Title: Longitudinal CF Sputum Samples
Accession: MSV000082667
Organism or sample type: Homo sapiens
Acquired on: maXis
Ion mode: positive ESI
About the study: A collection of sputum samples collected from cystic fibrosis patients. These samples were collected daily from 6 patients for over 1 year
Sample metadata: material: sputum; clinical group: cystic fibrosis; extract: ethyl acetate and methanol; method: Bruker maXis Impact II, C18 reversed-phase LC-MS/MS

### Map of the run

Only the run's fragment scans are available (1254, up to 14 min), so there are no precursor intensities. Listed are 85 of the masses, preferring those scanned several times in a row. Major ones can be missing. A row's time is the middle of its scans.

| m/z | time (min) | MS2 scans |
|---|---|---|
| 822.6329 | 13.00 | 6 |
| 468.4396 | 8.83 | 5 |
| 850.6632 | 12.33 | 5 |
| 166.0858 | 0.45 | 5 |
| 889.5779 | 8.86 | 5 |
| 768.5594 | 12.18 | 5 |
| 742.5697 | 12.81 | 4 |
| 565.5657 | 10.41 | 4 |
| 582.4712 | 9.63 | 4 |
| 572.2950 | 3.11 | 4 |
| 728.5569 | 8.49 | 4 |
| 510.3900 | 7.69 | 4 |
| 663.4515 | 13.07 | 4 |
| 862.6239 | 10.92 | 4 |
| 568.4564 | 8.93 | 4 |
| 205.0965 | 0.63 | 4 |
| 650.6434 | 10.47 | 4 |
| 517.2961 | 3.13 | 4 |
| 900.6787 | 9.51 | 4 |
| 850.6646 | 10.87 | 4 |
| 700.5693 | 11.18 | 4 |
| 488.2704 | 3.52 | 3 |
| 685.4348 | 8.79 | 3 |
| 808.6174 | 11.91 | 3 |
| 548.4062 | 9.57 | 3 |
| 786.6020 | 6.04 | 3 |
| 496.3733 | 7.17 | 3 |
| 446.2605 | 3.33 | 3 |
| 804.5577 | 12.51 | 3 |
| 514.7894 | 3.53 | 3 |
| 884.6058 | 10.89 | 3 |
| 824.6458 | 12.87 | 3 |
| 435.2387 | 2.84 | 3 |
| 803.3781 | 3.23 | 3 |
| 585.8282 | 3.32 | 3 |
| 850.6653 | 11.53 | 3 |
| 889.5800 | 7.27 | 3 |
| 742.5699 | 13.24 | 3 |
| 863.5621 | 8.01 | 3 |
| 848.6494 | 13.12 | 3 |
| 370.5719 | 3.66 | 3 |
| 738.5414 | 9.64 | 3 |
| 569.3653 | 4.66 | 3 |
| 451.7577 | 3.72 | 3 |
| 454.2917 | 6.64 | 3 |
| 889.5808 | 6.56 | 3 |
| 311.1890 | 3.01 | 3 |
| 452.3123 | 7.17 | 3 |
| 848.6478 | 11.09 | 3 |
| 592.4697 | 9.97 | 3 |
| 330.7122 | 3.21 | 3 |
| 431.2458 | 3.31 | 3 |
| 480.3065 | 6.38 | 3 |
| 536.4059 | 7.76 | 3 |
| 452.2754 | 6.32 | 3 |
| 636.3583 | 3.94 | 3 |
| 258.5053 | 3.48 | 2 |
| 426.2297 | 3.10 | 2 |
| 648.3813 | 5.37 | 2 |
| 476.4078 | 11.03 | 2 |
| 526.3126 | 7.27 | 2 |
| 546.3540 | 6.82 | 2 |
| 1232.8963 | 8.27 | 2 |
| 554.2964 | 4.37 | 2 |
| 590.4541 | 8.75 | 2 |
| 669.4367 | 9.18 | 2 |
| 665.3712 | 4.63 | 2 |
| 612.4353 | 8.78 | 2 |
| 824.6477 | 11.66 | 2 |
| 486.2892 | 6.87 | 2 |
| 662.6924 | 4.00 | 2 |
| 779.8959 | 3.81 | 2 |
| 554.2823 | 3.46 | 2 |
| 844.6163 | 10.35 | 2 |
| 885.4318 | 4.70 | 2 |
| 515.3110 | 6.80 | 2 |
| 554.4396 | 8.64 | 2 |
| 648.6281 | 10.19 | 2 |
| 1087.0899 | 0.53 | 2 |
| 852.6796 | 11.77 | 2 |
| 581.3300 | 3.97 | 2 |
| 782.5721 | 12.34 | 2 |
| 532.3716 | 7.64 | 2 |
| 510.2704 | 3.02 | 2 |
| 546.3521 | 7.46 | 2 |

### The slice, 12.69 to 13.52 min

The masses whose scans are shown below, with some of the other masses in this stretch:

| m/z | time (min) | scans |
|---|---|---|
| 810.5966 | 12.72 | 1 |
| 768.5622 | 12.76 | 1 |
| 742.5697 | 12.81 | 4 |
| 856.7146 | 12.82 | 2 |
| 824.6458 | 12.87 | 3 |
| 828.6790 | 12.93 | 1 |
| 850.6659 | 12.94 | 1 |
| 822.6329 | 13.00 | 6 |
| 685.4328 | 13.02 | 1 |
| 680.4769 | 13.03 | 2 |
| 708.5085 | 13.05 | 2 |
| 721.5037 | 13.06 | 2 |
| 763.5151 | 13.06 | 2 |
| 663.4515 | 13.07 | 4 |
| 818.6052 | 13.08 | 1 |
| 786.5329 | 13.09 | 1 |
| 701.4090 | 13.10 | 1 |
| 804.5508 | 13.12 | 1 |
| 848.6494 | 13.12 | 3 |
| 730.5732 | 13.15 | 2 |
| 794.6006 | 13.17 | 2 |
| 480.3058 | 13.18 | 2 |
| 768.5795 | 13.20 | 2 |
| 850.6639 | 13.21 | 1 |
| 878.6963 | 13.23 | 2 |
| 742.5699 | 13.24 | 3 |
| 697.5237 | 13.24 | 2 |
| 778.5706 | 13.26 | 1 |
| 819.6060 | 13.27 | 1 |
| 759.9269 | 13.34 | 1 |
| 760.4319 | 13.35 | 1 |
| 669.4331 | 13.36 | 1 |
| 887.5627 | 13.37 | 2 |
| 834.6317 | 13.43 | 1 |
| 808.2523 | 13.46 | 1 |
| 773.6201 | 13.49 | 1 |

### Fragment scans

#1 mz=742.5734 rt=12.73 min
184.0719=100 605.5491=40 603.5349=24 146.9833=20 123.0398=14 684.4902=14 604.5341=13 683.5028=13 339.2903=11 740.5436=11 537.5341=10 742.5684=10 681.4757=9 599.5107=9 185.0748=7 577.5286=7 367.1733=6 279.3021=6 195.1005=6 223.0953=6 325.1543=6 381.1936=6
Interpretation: Likely the lipid PC O-34:3 (C42H80NO7P, [M+H]+). Estimated probability 0.74.
Assigned peaks: 742.5684 = precursor | 605.5491 = C39H73O4+ | 603.5349 = C39H71O4+ | 577.5286 = C34H74O4P+ | 339.2903 = C24H37N+• | 325.1543 = C17H26O4P+ | 223.0953 = C12H15O4+ | 195.1005 = C11H15O3+ | 146.9833 = C4H4O4P+

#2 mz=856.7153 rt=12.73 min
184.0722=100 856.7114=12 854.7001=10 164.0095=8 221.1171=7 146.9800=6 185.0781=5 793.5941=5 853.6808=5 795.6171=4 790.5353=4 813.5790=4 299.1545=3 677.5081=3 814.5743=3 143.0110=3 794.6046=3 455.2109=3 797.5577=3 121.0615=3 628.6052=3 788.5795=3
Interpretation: A weak lead: PC O-42:2, C50H98NO7P, [M+H]+. This scan alone may not settle the call. Estimated probability 0.62.
Assigned peaks: 856.7114 = precursor | 221.1171 = C13H17O3+ | 164.0095 = C4H7NO4P+

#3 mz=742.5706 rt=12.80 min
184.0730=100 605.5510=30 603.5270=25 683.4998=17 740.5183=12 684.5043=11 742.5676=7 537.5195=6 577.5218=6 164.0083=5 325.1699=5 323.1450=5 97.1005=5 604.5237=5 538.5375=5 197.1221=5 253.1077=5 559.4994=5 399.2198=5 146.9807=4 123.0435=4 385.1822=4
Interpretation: Likely the lipid PC O-34:3 (C42H80NO7P, [M+H]+). Estimated probability 0.74.
Assigned peaks: 742.5676 = precursor | 684.5043 = C39H73O7P+• | 683.4998 = C39H72O7P+ | 605.5510 = C39H73O4+ | 123.0435 = C7H7O2+ | 97.1005 = C7H13+

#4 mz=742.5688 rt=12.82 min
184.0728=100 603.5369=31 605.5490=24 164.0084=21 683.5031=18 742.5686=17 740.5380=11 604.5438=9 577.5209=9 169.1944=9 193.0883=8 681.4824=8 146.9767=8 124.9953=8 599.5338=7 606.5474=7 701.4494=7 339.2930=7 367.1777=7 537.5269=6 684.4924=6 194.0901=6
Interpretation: Tentative composition C42H81NO7P+. This scan alone may not settle the call. Estimated probability 0.72.
Assigned peaks: 742.5686 = precursor | 684.4924 = C38H71NO7P+ | 605.5490 = C39H73O4+ | 604.5438 = C35H75NO4P+ | 169.1944 = C12H25+

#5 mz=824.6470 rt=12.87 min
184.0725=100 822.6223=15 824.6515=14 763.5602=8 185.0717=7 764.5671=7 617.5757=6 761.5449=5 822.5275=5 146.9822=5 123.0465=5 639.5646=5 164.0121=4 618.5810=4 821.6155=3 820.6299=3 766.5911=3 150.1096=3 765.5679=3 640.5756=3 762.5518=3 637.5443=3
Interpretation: Likely the lipid PC O-40:4 (C48H90NO7P, [M+H]+). This scan alone may not settle the call. Estimated probability 0.74.

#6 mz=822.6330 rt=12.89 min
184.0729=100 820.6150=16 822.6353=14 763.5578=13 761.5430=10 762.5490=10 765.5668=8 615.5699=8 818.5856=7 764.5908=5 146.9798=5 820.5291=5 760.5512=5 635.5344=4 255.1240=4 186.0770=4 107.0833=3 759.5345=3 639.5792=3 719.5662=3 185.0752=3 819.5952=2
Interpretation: Likely the lipid PC O-40:5 (C48H88NO7P, [M+H]+). This scan alone may not settle the call. Estimated probability 0.74.
Assigned peaks: 822.6353 = precursor | 764.5908 = C45H83NO6P+ | 615.5699 = C41H75O3+

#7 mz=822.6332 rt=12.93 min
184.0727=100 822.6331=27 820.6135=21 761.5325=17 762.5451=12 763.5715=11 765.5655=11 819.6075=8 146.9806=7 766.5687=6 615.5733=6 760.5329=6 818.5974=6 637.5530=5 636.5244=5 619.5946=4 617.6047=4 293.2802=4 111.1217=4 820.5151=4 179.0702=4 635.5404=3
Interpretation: A weak lead: PC O-40:5, C48H88NO7P, [M+H]+. Estimated probability 0.58.
Assigned peaks: 822.6331 = precursor | 765.5655 = C44H80NO7P+•

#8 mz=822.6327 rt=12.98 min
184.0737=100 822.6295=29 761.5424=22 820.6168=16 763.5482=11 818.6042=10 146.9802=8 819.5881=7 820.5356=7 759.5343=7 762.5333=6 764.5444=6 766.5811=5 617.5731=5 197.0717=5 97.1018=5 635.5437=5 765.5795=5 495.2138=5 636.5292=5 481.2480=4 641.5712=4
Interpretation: Likely the lipid PC O-40:5 (C48H88NO7P, [M+H]+). This scan alone may not settle the call. Estimated probability 0.84.
Assigned peaks: 822.6295 = precursor | 765.5795 = C45H82O7P+ | 636.5292 = C35H75NO6P+ | 97.1018 = C7H13+

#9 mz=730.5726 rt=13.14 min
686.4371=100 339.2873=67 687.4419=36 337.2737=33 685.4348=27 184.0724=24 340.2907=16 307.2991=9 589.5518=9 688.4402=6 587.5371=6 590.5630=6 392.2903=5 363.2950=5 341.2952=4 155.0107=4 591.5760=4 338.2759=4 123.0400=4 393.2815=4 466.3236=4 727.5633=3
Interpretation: Ion formula C41H81NO7P+; adduct and structure open. Some main peaks are unassigned, so the spectrum may be mixed.

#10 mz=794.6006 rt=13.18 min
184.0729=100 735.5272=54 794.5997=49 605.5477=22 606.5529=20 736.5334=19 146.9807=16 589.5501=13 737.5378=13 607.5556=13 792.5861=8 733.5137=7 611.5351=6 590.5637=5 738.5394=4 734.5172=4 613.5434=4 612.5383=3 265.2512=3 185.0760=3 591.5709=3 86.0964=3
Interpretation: Ion formula C46H85NO7P+; adduct and structure open. This scan alone may not settle the call.

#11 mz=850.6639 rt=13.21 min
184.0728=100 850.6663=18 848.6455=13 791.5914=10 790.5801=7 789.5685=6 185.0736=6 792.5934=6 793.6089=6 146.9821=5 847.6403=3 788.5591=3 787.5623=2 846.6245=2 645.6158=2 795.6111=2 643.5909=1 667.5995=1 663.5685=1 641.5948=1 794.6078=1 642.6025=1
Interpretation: Ion C50H93NO7P+, likely [M+H]+ of C50H92NO7P; structure open. Estimated probability 0.74.
Assigned peaks: 850.6663 = precursor | 793.6089 = C47H86O7P+ | 791.5914 = C47H84O7P+

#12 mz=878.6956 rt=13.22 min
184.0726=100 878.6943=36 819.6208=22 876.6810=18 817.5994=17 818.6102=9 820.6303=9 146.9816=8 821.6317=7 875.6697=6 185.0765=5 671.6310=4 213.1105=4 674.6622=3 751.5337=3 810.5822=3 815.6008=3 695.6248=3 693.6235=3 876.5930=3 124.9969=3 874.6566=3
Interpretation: Likely the lipid PC O-44:5 (C52H96NO7P, [M+H]+). This scan alone may not settle the call. Estimated probability 0.79.
Assigned peaks: 878.6943 = precursor | 819.6208 = C49H88O7P+ | 671.6310 = C45H83O3+

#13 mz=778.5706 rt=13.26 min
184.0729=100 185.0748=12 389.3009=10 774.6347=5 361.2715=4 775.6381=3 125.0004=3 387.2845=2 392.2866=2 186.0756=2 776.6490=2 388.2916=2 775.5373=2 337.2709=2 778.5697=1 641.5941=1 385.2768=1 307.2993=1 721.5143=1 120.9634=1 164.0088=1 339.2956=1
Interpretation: Tentative composition C45H81NO7P+. Estimated probability 0.76.
Assigned peaks: 778.5697 = precursor | 361.2715 = C23H37O3+

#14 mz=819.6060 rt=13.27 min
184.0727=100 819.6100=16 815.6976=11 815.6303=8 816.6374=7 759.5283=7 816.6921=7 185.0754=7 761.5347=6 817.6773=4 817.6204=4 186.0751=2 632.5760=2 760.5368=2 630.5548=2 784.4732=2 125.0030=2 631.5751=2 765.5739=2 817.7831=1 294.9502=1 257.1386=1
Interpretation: A weak lead: PC O-40:7, C48H84NO7P, [M+H]+. What was isolated is the M+1 isotope of that ion. Estimated probability 0.67.

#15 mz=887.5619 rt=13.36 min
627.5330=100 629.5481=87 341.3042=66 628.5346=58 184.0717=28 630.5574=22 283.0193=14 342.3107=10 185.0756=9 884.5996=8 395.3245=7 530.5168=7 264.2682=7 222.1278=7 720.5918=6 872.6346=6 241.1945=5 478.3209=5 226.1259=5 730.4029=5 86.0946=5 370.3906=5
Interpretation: A weak lead: PI 38:4, C47H83O13P, [M+H]+. Estimated probability 0.52.
Assigned peaks: 630.5574 = C41H74O4+• | 629.5481 = C41H73O4+ | 627.5330 = C41H71O4+ | 341.3042 = C21H41O3+ | 241.1945 = C18H25+

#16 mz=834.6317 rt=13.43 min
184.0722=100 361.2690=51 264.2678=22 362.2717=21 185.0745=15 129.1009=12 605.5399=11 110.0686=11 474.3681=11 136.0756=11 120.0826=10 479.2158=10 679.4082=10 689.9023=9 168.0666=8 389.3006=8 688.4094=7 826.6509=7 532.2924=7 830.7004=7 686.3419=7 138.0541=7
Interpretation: Formula only (level 4): ion C49H89NO7P+; adduct uncertain.
Assigned peaks: 474.3681 = C26H53NO4P+ | 264.2678 = C18H34N+ | 138.0541 = C7H8NO2+ | 136.0756 = C8H10NO+

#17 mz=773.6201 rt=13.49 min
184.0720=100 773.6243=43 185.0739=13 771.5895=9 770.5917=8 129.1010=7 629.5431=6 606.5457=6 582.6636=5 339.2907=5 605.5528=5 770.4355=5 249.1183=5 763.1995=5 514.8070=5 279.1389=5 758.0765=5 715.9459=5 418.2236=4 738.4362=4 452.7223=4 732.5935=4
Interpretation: Tentative composition C44H87NO7P+. What was isolated is the M+1 isotope of that ion. Estimated probability 0.62.

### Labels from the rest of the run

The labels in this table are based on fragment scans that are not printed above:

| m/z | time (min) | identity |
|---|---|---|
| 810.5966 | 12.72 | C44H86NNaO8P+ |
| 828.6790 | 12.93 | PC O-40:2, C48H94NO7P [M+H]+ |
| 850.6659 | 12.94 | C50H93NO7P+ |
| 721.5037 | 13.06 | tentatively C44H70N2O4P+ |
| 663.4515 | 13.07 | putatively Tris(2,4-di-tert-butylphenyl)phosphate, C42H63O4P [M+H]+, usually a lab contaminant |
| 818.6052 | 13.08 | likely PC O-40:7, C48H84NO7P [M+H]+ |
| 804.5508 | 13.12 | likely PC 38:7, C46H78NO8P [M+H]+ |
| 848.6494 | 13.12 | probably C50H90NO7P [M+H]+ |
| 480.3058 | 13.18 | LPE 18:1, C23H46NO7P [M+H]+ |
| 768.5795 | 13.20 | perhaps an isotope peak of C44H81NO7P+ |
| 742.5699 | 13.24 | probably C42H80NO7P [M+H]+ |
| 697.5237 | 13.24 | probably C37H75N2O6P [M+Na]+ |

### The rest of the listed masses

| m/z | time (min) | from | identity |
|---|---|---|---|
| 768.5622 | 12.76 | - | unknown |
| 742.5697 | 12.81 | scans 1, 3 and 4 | likely PC O-34:3, C42H80NO7P [M+H]+ |
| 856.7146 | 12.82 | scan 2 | tentatively PC O-42:2, C50H98NO7P [M+H]+ |
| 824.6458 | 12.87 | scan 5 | likely PC O-40:4, C48H90NO7P [M+H]+ |
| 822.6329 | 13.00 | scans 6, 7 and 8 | likely PC O-40:5, C48H88NO7P [M+H]+ |
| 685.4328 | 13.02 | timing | probably [M+Na]+ of the molecule that gives 663.4515 (putatively Tris(2,4-di-tert-butylphenyl)phosphate), usually a lab contaminant |
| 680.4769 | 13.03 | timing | probably [M+NH4]+ of the molecule that gives 663.4515 (putatively Tris(2,4-di-tert-butylphenyl)phosphate), usually a lab contaminant |
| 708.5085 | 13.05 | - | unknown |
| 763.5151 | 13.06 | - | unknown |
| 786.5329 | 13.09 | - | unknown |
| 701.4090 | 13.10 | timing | probably [M+K]+ of the molecule that gives 663.4515 (putatively Tris(2,4-di-tert-butylphenyl)phosphate), usually a lab contaminant |
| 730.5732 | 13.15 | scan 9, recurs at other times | probably C41H81NO7P+ (the spectrum may be mixed) (perhaps background, or a peak's tail) |
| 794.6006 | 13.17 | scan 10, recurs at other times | probably C46H85NO7P+ (perhaps background, or a peak's tail) |
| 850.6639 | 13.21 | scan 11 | probably C50H92NO7P [M+H]+ |
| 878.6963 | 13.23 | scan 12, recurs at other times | likely PC O-44:5, C52H96NO7P [M+H]+ (perhaps background, or a peak's tail) |
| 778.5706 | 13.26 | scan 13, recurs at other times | tentatively C45H81NO7P+ (perhaps background, or a peak's tail) |
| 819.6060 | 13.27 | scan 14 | perhaps an isotope peak of C48H85NO7P+ |
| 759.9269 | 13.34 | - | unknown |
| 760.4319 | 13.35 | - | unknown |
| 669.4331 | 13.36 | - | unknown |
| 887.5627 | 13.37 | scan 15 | tentatively PI 38:4, C47H83O13P [M+H]+ |
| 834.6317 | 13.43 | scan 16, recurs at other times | C49H89NO7P+ (perhaps background, or a peak's tail) |
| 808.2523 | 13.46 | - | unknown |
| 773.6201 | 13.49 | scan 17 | perhaps an isotope peak of C44H87NO7P+ |

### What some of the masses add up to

- At 13.07 min, 4 masses probably come from one molecule, putatively Tris(2,4-di-tert-butylphenyl)phosphate (C42H63O4P), usually a lab contaminant: 663.4515 [M+H]+, 685.4328 [M+Na]+, 680.4769 [M+NH4]+ and 701.4090 [M+K]+.